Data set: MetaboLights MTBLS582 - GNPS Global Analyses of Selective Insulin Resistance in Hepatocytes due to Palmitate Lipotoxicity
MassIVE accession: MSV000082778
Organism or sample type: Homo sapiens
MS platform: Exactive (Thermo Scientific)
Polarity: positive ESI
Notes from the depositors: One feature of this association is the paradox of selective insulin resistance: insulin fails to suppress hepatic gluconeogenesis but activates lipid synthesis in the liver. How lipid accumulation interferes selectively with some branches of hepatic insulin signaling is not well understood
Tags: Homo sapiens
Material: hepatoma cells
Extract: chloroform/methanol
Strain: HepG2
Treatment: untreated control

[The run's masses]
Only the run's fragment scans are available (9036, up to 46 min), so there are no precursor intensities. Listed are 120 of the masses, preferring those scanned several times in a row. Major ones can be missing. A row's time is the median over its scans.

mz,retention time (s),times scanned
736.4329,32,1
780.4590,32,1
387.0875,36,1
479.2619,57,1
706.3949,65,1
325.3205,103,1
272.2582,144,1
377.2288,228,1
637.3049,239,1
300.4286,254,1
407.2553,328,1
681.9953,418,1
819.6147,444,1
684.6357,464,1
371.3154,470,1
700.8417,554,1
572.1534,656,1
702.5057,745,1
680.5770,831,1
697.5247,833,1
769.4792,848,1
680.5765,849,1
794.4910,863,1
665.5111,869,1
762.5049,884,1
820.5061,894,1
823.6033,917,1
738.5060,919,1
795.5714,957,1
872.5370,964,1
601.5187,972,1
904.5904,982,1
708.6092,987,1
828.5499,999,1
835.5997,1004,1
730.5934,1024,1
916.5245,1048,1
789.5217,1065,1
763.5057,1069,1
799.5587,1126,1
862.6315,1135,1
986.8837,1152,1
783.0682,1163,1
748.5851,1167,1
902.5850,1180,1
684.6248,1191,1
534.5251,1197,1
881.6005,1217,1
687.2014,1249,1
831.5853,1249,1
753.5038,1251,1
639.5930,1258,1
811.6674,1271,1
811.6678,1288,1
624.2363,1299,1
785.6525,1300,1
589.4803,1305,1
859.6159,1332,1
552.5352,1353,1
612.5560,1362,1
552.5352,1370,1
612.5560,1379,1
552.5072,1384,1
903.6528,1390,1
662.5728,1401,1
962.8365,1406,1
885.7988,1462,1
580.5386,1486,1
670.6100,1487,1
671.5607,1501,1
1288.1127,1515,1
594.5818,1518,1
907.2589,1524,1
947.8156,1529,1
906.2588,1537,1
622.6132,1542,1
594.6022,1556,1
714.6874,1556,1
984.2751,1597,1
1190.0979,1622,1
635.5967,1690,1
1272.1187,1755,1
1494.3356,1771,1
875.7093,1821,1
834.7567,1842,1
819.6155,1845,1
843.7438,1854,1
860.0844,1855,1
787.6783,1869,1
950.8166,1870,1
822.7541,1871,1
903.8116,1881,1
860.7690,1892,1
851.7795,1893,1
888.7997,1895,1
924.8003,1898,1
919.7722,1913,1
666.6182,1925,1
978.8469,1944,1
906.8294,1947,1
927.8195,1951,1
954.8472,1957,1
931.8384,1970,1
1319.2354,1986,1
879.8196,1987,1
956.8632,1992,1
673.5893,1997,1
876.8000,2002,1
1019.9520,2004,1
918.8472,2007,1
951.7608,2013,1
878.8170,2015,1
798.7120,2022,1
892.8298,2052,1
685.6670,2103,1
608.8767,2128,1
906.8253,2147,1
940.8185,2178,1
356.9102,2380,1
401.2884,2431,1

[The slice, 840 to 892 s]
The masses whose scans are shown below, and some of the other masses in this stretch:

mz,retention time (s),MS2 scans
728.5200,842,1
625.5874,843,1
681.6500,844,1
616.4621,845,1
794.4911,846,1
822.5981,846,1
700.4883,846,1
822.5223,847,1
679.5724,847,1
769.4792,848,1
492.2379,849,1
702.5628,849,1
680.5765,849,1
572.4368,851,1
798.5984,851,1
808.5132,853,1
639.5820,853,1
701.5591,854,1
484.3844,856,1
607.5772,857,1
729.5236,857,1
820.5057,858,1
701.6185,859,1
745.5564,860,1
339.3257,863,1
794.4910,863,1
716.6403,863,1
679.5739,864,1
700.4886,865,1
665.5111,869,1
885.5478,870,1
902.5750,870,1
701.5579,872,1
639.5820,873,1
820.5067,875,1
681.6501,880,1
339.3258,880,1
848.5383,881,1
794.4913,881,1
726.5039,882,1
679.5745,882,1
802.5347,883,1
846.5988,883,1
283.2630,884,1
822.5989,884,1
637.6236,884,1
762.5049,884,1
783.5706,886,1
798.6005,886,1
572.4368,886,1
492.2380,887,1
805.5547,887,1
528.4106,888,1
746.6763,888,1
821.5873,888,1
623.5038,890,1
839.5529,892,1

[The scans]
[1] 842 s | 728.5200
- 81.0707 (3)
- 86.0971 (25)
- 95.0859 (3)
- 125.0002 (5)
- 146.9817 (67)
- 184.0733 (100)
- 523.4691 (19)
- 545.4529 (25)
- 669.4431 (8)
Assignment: Ion formula probably C38H76NNaO8P+. Class: Glycerophospholipids.
Annotated peaks: 146.9817 C2H5NaO4P+; 86.0971 C5H12N+

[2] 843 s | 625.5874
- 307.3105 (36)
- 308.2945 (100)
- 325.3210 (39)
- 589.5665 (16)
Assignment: Ion formula C38H77N2O4+; adduct and structure open.

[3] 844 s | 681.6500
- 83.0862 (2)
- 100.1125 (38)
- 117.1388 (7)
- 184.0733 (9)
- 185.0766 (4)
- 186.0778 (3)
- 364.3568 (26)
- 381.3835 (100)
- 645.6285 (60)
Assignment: Ion formula C42H85N2O4+; adduct and structure open.

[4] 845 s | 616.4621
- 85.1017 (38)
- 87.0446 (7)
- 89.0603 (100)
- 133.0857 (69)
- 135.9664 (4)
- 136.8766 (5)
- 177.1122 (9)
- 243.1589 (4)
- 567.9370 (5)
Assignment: Tentatively CCCCCCCCCCOCCOCCOCCOCCOCCOCCOCCOCCOCCOCCO or a related isomer (C30H62O11, [M+NH4]+). Class: Organooxygen compounds.
Annotated peaks: 177.1122 C8H17O4+; 133.0857 C6H13O3+; 89.0603 C4H9O2+; 87.0446 C4H7O2+; 85.1017 C6H13+
Chance of each structure for C30H62O11 [M+NH4]+: CCCCCCCCCCOCCOCCOCCOCCOCCOCCOCCOCCOCCOCCO: 0.37; other: 0.63

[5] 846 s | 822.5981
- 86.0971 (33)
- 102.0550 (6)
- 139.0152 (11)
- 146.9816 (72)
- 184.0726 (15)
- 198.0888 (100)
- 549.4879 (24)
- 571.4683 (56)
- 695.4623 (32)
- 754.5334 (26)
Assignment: Ion formula probably C47H85NO8P+.

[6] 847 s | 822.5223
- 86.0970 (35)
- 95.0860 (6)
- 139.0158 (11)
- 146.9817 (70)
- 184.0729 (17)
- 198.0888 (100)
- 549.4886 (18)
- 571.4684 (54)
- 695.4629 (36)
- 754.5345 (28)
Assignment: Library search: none. No formula scored well. By mass alone: 95.0860 C7H11+, 86.0970 C5H12N+.

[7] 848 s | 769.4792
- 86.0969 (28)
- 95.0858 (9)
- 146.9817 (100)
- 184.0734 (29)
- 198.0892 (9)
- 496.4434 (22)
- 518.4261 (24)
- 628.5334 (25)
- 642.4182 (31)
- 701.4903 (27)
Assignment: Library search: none. No formula scored well. By mass alone: 95.0858 C7H11+, 86.0969 C5H12N+.

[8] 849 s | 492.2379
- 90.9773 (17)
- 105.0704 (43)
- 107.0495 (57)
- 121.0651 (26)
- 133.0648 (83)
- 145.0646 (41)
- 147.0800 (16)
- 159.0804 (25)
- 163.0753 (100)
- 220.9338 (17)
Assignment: Ion C29H34NO6+, likely [M+NH4]+ of C29H30O6; structure open. Class: Benzene and substituted derivatives.
Annotated peaks: 163.0753 C10H11O2+; 159.0804 C11H11O+; 147.0800 C10H11O+; 145.0646 C10H9O+; 133.0648 C9H9O+; 121.0651 C8H9O+; 107.0495 C7H7O+; 105.0704 C8H9+
Chance of each structure for C29H30O6 [M+NH4]+: c1ccc(OCC2CO2)c(Cc2cccc(Cc3ccccc3OCC3CO3)c2OCC2CO2)c1: 0.09; CC(c1ccc(OCC2CO2)cc1)(c1ccc(OCC2CO2)cc1)c1ccc(OCC2CO2)cc1: 0.06; c1cc(OCC2CO2)ccc1Cc1ccc(Cc2ccc(OCC3CO3)cc2)c(OCC2CO2)c1: 0.04; other: 0.81

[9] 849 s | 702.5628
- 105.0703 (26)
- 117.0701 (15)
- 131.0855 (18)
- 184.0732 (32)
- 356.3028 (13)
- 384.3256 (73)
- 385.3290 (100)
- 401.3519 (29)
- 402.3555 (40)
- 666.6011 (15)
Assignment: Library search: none. No formula scored well. By mass alone: 131.0855 C10H11+, 117.0701 C9H9+, 105.0703 C8H9+.

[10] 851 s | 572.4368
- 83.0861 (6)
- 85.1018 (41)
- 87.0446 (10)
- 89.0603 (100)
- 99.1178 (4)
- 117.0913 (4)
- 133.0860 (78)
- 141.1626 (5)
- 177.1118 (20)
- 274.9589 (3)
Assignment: Tentatively CCCCCCCCCCOCCOCCOCCOCCOCCOCCOCCOCCOCCO or a related isomer (C28H58O10, [M+NH4]+). Class: Organooxygen compounds.
Annotated peaks: 177.1118 C8H17O4+; 133.0860 C6H13O3+; 117.0913 C6H13O2+; 89.0603 C4H9O2+; 87.0446 C4H7O2+; 85.1018 C6H13+; 83.0861 C6H11+
Chance of each structure for C28H58O10 [M+NH4]+: CCCCCCCCCCOCCOCCOCCOCCOCCOCCOCCOCCOCCO: 0.32; CC(C)CCCCCCCOCCOCCOCCOCCOCCOCCOCCOCCOCCO: 0.04; other: 0.64

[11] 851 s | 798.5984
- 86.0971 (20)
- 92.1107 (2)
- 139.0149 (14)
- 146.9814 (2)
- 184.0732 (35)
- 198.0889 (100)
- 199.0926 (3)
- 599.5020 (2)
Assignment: Ion formula probably C45H85NO8P+.
Annotated peaks: 198.0889 C6H17NO4P+; 184.0732 C5H15NO4P+; 86.0971 C5H12N+

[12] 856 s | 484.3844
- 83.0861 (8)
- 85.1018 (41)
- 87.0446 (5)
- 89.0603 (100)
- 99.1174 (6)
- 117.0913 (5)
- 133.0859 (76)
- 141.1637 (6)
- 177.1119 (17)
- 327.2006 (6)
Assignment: Tentatively CCCCCCCCCCOCCOCCOCCOCCOCCOCCOCCO or a related isomer (C24H50O8, [M+NH4]+). Class: Organooxygen compounds.
Annotated peaks: 177.1119 C8H17O4+; 141.1637 C10H21+; 133.0859 C6H13O3+; 117.0913 C6H13O2+; 99.1174 C7H15+; 89.0603 C4H9O2+; 87.0446 C4H7O2+; 85.1018 C6H13+; 83.0861 C6H11+

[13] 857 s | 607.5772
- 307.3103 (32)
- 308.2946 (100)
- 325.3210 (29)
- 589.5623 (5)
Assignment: Ion C38H75N2O3+, likely [M+H]+ of C38H74N2O3; structure open.

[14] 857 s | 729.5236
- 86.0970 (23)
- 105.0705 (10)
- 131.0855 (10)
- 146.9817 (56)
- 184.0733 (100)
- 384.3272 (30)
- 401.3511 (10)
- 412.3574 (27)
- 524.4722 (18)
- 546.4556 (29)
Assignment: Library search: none. No formula scored well. By mass alone: 131.0855 C10H11+, 105.0705 C8H9+, 86.0970 C5H12N+.

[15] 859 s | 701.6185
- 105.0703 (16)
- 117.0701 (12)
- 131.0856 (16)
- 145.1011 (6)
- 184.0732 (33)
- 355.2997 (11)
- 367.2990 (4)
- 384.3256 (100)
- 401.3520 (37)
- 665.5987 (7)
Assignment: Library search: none. No formula scored well. By mass alone: 131.0856 C10H11+, 117.0701 C9H9+, 105.0703 C8H9+.

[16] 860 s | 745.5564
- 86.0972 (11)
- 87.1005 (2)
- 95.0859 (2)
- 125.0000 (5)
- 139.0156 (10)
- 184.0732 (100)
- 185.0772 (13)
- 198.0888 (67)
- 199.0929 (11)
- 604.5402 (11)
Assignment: Ion formula C41H79NO8P+; adduct and structure open. What was isolated is the M+1 isotope of that ion.

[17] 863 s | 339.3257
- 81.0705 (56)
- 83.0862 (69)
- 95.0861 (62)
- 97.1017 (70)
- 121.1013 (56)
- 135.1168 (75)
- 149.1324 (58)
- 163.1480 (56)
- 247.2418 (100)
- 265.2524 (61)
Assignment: Ion formula C22H43O2+; adduct and structure open.
Annotated peaks: 163.1480 C12H19+; 149.1324 C11H17+; 135.1168 C10H15+; 121.1013 C9H13+; 97.1017 C7H13+; 95.0861 C7H11+; 83.0862 C6H11+; 81.0705 C6H9+

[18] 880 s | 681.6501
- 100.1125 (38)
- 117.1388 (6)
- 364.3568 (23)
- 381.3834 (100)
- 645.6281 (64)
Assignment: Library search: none. No formula scored well. By mass alone: 117.1388 C6H17N2+, 100.1125 C6H14N+.

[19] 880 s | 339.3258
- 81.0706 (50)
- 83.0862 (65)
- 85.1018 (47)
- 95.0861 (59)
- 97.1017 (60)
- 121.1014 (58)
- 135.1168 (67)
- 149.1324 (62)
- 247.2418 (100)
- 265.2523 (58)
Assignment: Ion formula C22H43O2+; adduct and structure open. Class: Fatty Acyls.
Annotated peaks: 149.1324 C11H17+; 135.1168 C10H15+; 121.1014 C9H13+; 97.1017 C7H13+; 95.0861 C7H11+; 85.1018 C6H13+; 83.0862 C6H11+; 81.0706 C6H9+

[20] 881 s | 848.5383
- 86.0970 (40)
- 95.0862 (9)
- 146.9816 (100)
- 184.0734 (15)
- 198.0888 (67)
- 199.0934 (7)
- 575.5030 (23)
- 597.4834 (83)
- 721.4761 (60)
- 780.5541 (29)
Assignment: Ion formula probably C45H80NNaO10P+. Another ion of the same compound would help confirm this.
Annotated peaks: 575.5030 C35H68NaO4+; 146.9816 C2H5NaO4P+; 95.0862 C7H11+; 86.0970 C5H12N+

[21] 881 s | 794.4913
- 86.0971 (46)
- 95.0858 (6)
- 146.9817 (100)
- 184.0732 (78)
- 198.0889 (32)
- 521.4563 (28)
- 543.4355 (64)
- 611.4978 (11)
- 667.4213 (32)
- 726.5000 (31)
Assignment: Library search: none. No formula scored well. By mass alone: 95.0858 C7H11+, 86.0971 C5H12N+.

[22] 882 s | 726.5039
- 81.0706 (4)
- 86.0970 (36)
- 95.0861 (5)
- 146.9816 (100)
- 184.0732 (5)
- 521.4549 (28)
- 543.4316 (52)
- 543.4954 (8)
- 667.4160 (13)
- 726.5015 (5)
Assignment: Probably PC 30:1, C38H74NO8P, as [M+Na]+.
Annotated peaks: 726.5015 C38H74NNaO8P+ (precursor); 521.4549 C31H62NaO4+; 146.9816 C2H5NaO4P+; 95.0861 C7H11+; 86.0970 C5H12N+; 81.0706 C6H9+

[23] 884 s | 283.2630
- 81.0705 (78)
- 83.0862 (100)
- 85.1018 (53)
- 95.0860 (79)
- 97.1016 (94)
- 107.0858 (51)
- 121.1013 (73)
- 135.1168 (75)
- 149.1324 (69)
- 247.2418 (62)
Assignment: Ion C18H35O2+, likely [M+H]+ of C18H34O2; structure open. Class: Fatty Acyls.
Annotated peaks: 149.1324 C11H17+; 135.1168 C10H15+; 121.1013 C9H13+; 107.0858 C8H11+; 97.1016 C7H13+; 95.0860 C7H11+; 85.1018 C6H13+; 83.0862 C6H11+; 81.0705 C6H9+

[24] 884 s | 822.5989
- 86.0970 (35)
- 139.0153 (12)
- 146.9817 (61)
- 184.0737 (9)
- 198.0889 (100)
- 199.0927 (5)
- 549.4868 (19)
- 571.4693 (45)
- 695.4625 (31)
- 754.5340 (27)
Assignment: Ion formula probably C47H85NO8P+.
Annotated peaks: 754.5340 C46H75O6P+•; 198.0889 C6H17NO4P+; 184.0737 C5H15NO4P+; 139.0153 C3H8O4P+; 86.0970 C5H12N+

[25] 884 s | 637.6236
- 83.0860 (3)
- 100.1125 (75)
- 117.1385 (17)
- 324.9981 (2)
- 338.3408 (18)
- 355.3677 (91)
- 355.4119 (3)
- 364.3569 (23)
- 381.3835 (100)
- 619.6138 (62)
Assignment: Ion C40H81N2O3+, likely [M+H]+ of C40H80N2O3; structure open.

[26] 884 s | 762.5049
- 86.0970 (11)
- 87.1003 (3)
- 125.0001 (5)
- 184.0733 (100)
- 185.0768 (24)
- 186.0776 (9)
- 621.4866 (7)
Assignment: Ion formula probably C41H74NNaO8P+. Class: Glycerophospholipids.
Annotated peaks: 621.4866 C39H66NaO4+; 86.0970 C5H12N+

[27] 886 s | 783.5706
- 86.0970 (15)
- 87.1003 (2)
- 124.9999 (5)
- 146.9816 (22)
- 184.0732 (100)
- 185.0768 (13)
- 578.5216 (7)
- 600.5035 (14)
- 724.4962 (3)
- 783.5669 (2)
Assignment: Ion formula probably C42H82NNaO8P+. Class: Glycerophospholipids. What was isolated is the M+1 isotope of that ion.

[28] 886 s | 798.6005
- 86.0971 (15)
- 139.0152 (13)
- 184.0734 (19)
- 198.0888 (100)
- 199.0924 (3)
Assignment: Ion formula probably C45H85NO8P+.
Annotated peaks: 198.0888 C6H17NO4P+; 184.0734 C5H15NO4P+; 139.0152 C3H8O4P+; 86.0971 C5H12N+

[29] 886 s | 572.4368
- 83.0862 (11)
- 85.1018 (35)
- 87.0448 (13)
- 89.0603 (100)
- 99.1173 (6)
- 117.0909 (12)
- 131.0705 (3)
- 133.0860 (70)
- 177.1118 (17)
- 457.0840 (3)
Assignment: Tentatively CCCCCCCCCCOCCOCCOCCOCCOCCOCCOCCOCCOCCO or a related isomer (C28H58O10, [M+NH4]+). Class: Organooxygen compounds.
Annotated peaks: 177.1118 C8H17O4+; 133.0860 C6H13O3+; 117.0909 C6H13O2+; 99.1173 C7H15+; 89.0603 C4H9O2+; 87.0448 C4H7O2+; 85.1018 C6H13+; 83.0862 C6H11+
Chance of each structure for C28H58O10 [M+NH4]+: CCCCCCCCCCOCCOCCOCCOCCOCCOCCOCCOCCOCCO: 0.32; CC(C)CCCCCCCOCCOCCOCCOCCOCCOCCOCCOCCOCCO: 0.04; other: 0.64

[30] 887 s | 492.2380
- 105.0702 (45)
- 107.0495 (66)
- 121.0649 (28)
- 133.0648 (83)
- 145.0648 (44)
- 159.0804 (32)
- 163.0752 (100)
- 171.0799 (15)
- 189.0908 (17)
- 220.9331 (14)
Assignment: Ion C29H34NO6+, likely [M+NH4]+ of C29H30O6; structure open.
Annotated peaks: 189.0908 C12H13O2+; 163.0752 C10H11O2+; 159.0804 C11H11O+; 145.0648 C10H9O+; 133.0648 C9H9O+; 121.0649 C8H9O+; 107.0495 C7H7O+; 105.0702 C8H9+
Chance of each structure for C29H30O6 [M+NH4]+: c1ccc(OCC2CO2)c(Cc2cccc(Cc3ccccc3OCC3CO3)c2OCC2CO2)c1: 0.09; CC(c1ccc(OCC2CO2)cc1)(c1ccc(OCC2CO2)cc1)c1ccc(OCC2CO2)cc1: 0.06; c1cc(OCC2CO2)ccc1Cc1ccc(Cc2ccc(OCC3CO3)cc2)c(OCC2CO2)c1: 0.04; other: 0.81

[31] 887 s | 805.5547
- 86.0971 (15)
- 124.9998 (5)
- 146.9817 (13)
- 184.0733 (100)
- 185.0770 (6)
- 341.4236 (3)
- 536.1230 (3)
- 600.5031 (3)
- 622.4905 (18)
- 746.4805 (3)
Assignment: Probably PC 38:7, C46H78NO8P, as [M+H]+. What was isolated is the M+1 isotope of that ion.

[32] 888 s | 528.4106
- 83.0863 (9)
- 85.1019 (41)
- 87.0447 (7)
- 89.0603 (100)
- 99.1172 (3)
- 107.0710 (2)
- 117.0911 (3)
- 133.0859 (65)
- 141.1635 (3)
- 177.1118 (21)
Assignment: Tentatively CCCCCCCCCCOCCOCCOCCOCCOCCOCCOCCOCCO or a related isomer (C26H54O9, [M+NH4]+). Class: Organooxygen compounds.
Annotated peaks: 177.1118 C8H17O4+; 133.0859 C6H13O3+; 89.0603 C4H9O2+; 87.0447 C4H7O2+; 85.1019 C6H13+; 83.0863 C6H11+
Chance of each structure for C26H54O9 [M+NH4]+: CCCCCCCCCCOCCOCCOCCOCCOCCOCCOCCOCCO: 0.47; CC(C)CCCCCCCOCCOCCOCCOCCOCCOCCOCCOCCO: 0.08; CCCCCC(CCC)COCCOCCOCCOCCOCCOCCOCCOCCO: 0.04; other: 0.41

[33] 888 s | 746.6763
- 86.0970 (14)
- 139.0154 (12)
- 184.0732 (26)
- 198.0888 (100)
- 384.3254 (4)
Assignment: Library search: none. Ranked ion formulas (unconfirmed): C46H88N3O4+ 0.37. By mass alone: 86.0970 C5H12N+.

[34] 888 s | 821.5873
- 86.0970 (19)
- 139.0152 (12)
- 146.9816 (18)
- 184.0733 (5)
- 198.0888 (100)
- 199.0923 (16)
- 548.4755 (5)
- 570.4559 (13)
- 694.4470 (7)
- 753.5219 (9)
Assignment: Ion formula probably C47H83NO8P+.

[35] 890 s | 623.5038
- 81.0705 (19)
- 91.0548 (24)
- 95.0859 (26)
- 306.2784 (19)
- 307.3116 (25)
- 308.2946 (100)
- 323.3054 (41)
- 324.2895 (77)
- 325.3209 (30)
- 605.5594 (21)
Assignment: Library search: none. No formula scored well. By mass alone: 95.0859 C7H11+, 91.0548 C7H7+, 81.0705 C6H9+. Possible markers: 91.0548 (benzyl or tropylium).

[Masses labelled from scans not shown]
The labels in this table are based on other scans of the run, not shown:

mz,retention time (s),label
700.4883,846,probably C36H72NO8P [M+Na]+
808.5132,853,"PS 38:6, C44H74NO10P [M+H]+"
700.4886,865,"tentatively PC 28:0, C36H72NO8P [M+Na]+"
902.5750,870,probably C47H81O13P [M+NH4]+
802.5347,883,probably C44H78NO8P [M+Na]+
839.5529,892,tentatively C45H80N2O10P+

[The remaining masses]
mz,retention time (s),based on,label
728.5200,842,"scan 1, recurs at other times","tentatively C38H76NNaO8P+ (perhaps background, or a peak's tail)"
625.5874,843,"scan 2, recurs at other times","probably C38H77N2O4+ (perhaps background, or a peak's tail)"
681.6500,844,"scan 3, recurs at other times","probably C42H85N2O4+ (perhaps background, or a peak's tail)"
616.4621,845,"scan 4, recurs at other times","tentatively CCCCCCCCCCOCCOCCOCCOCCOCCOCCOCCOCCOCCOCCO or an isomer, C30H62O11 [M+NH4]+, usually a lab contaminant (perhaps background, or a peak's tail)"
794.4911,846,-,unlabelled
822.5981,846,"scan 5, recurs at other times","tentatively C47H85NO8P+ (perhaps background, or a peak's tail)"
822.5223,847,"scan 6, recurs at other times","unlabelled (perhaps background, or a peak's tail)"
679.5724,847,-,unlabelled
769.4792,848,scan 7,unlabelled
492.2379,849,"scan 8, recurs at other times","probably C29H30O6 [M+NH4]+ (perhaps background, or a peak's tail)"
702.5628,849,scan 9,unlabelled
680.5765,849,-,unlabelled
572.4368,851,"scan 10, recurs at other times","tentatively CCCCCCCCCCOCCOCCOCCOCCOCCOCCOCCOCCOCCO or an isomer, C28H58O10 [M+NH4]+, usually a lab contaminant (perhaps background, or a peak's tail)"
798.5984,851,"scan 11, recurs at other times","tentatively C45H85NO8P+ (perhaps background, or a peak's tail)"
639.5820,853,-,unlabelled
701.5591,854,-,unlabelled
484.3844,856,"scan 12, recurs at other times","tentatively CCCCCCCCCCOCCOCCOCCOCCOCCOCCOCCO or an isomer, C24H50O8 [M+NH4]+, usually a lab contaminant (perhaps background, or a peak's tail)"
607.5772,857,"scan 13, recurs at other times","probably C38H74N2O3 [M+H]+ (perhaps background, or a peak's tail)"
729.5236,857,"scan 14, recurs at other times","unlabelled (perhaps background, or a peak's tail)"
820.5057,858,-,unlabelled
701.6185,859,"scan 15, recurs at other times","unlabelled (perhaps background, or a peak's tail)"
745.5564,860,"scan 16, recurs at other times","perhaps an isotope peak of C41H79NO8P+ (perhaps background, or a peak's tail)"
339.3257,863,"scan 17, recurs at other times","C22H43O2+ (perhaps background, or a peak's tail)"
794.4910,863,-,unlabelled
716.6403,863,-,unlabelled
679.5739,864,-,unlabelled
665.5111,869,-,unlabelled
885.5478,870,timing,probably [M+H]+ of the molecule that gives 902.5750 (C47H81O13P)
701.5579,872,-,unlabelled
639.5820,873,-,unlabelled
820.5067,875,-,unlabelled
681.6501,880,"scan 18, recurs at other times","unlabelled (perhaps background, or a peak's tail)"
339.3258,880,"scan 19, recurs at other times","C22H43O2+ (perhaps background, or a peak's tail)"
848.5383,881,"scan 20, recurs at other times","tentatively C45H80NNaO10P+ (perhaps background, or a peak's tail)"
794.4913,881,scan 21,unlabelled
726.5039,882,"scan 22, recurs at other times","likely PC 30:1, C38H74NO8P [M+Na]+ (perhaps background, or a peak's tail)"
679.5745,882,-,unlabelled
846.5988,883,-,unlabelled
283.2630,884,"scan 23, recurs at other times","probably C18H34O2 [M+H]+ (perhaps background, or a peak's tail)"
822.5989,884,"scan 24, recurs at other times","tentatively C47H85NO8P+ (perhaps background, or a peak's tail)"
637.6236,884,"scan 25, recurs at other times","probably C40H80N2O3 [M+H]+ (perhaps background, or a peak's tail)"
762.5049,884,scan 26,tentatively C41H74NNaO8P+
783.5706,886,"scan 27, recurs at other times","perhaps an isotope peak of C42H82NNaO8P+ (perhaps background, or a peak's tail)"
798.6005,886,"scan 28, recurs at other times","tentatively C45H85NO8P+ (perhaps background, or a peak's tail)"
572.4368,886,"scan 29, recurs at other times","tentatively CCCCCCCCCCOCCOCCOCCOCCOCCOCCOCCOCCOCCO or an isomer, C28H58O10 [M+NH4]+, usually a lab contaminant (perhaps background, or a peak's tail)"
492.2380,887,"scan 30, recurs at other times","probably C29H30O6 [M+NH4]+ (perhaps background, or a peak's tail)"
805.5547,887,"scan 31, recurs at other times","perhaps an isotope peak of C46H79NO8P+ (perhaps background, or a peak's tail)"
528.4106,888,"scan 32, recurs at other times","tentatively CCCCCCCCCCOCCOCCOCCOCCOCCOCCOCCOCCO or an isomer, C26H54O9 [M+NH4]+, usually a lab contaminant (perhaps background, or a peak's tail)"
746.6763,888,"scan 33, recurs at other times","unlabelled (perhaps background, or a peak's tail)"
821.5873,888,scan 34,perhaps an isotope peak of C47H83NO8P+
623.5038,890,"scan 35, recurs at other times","unlabelled (perhaps background, or a peak's tail)"

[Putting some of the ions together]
- At 870 s, 2 masses probably come from one molecule, C47H81O13P: 902.5750 [M+NH4]+ and 885.5478 [M+H]+.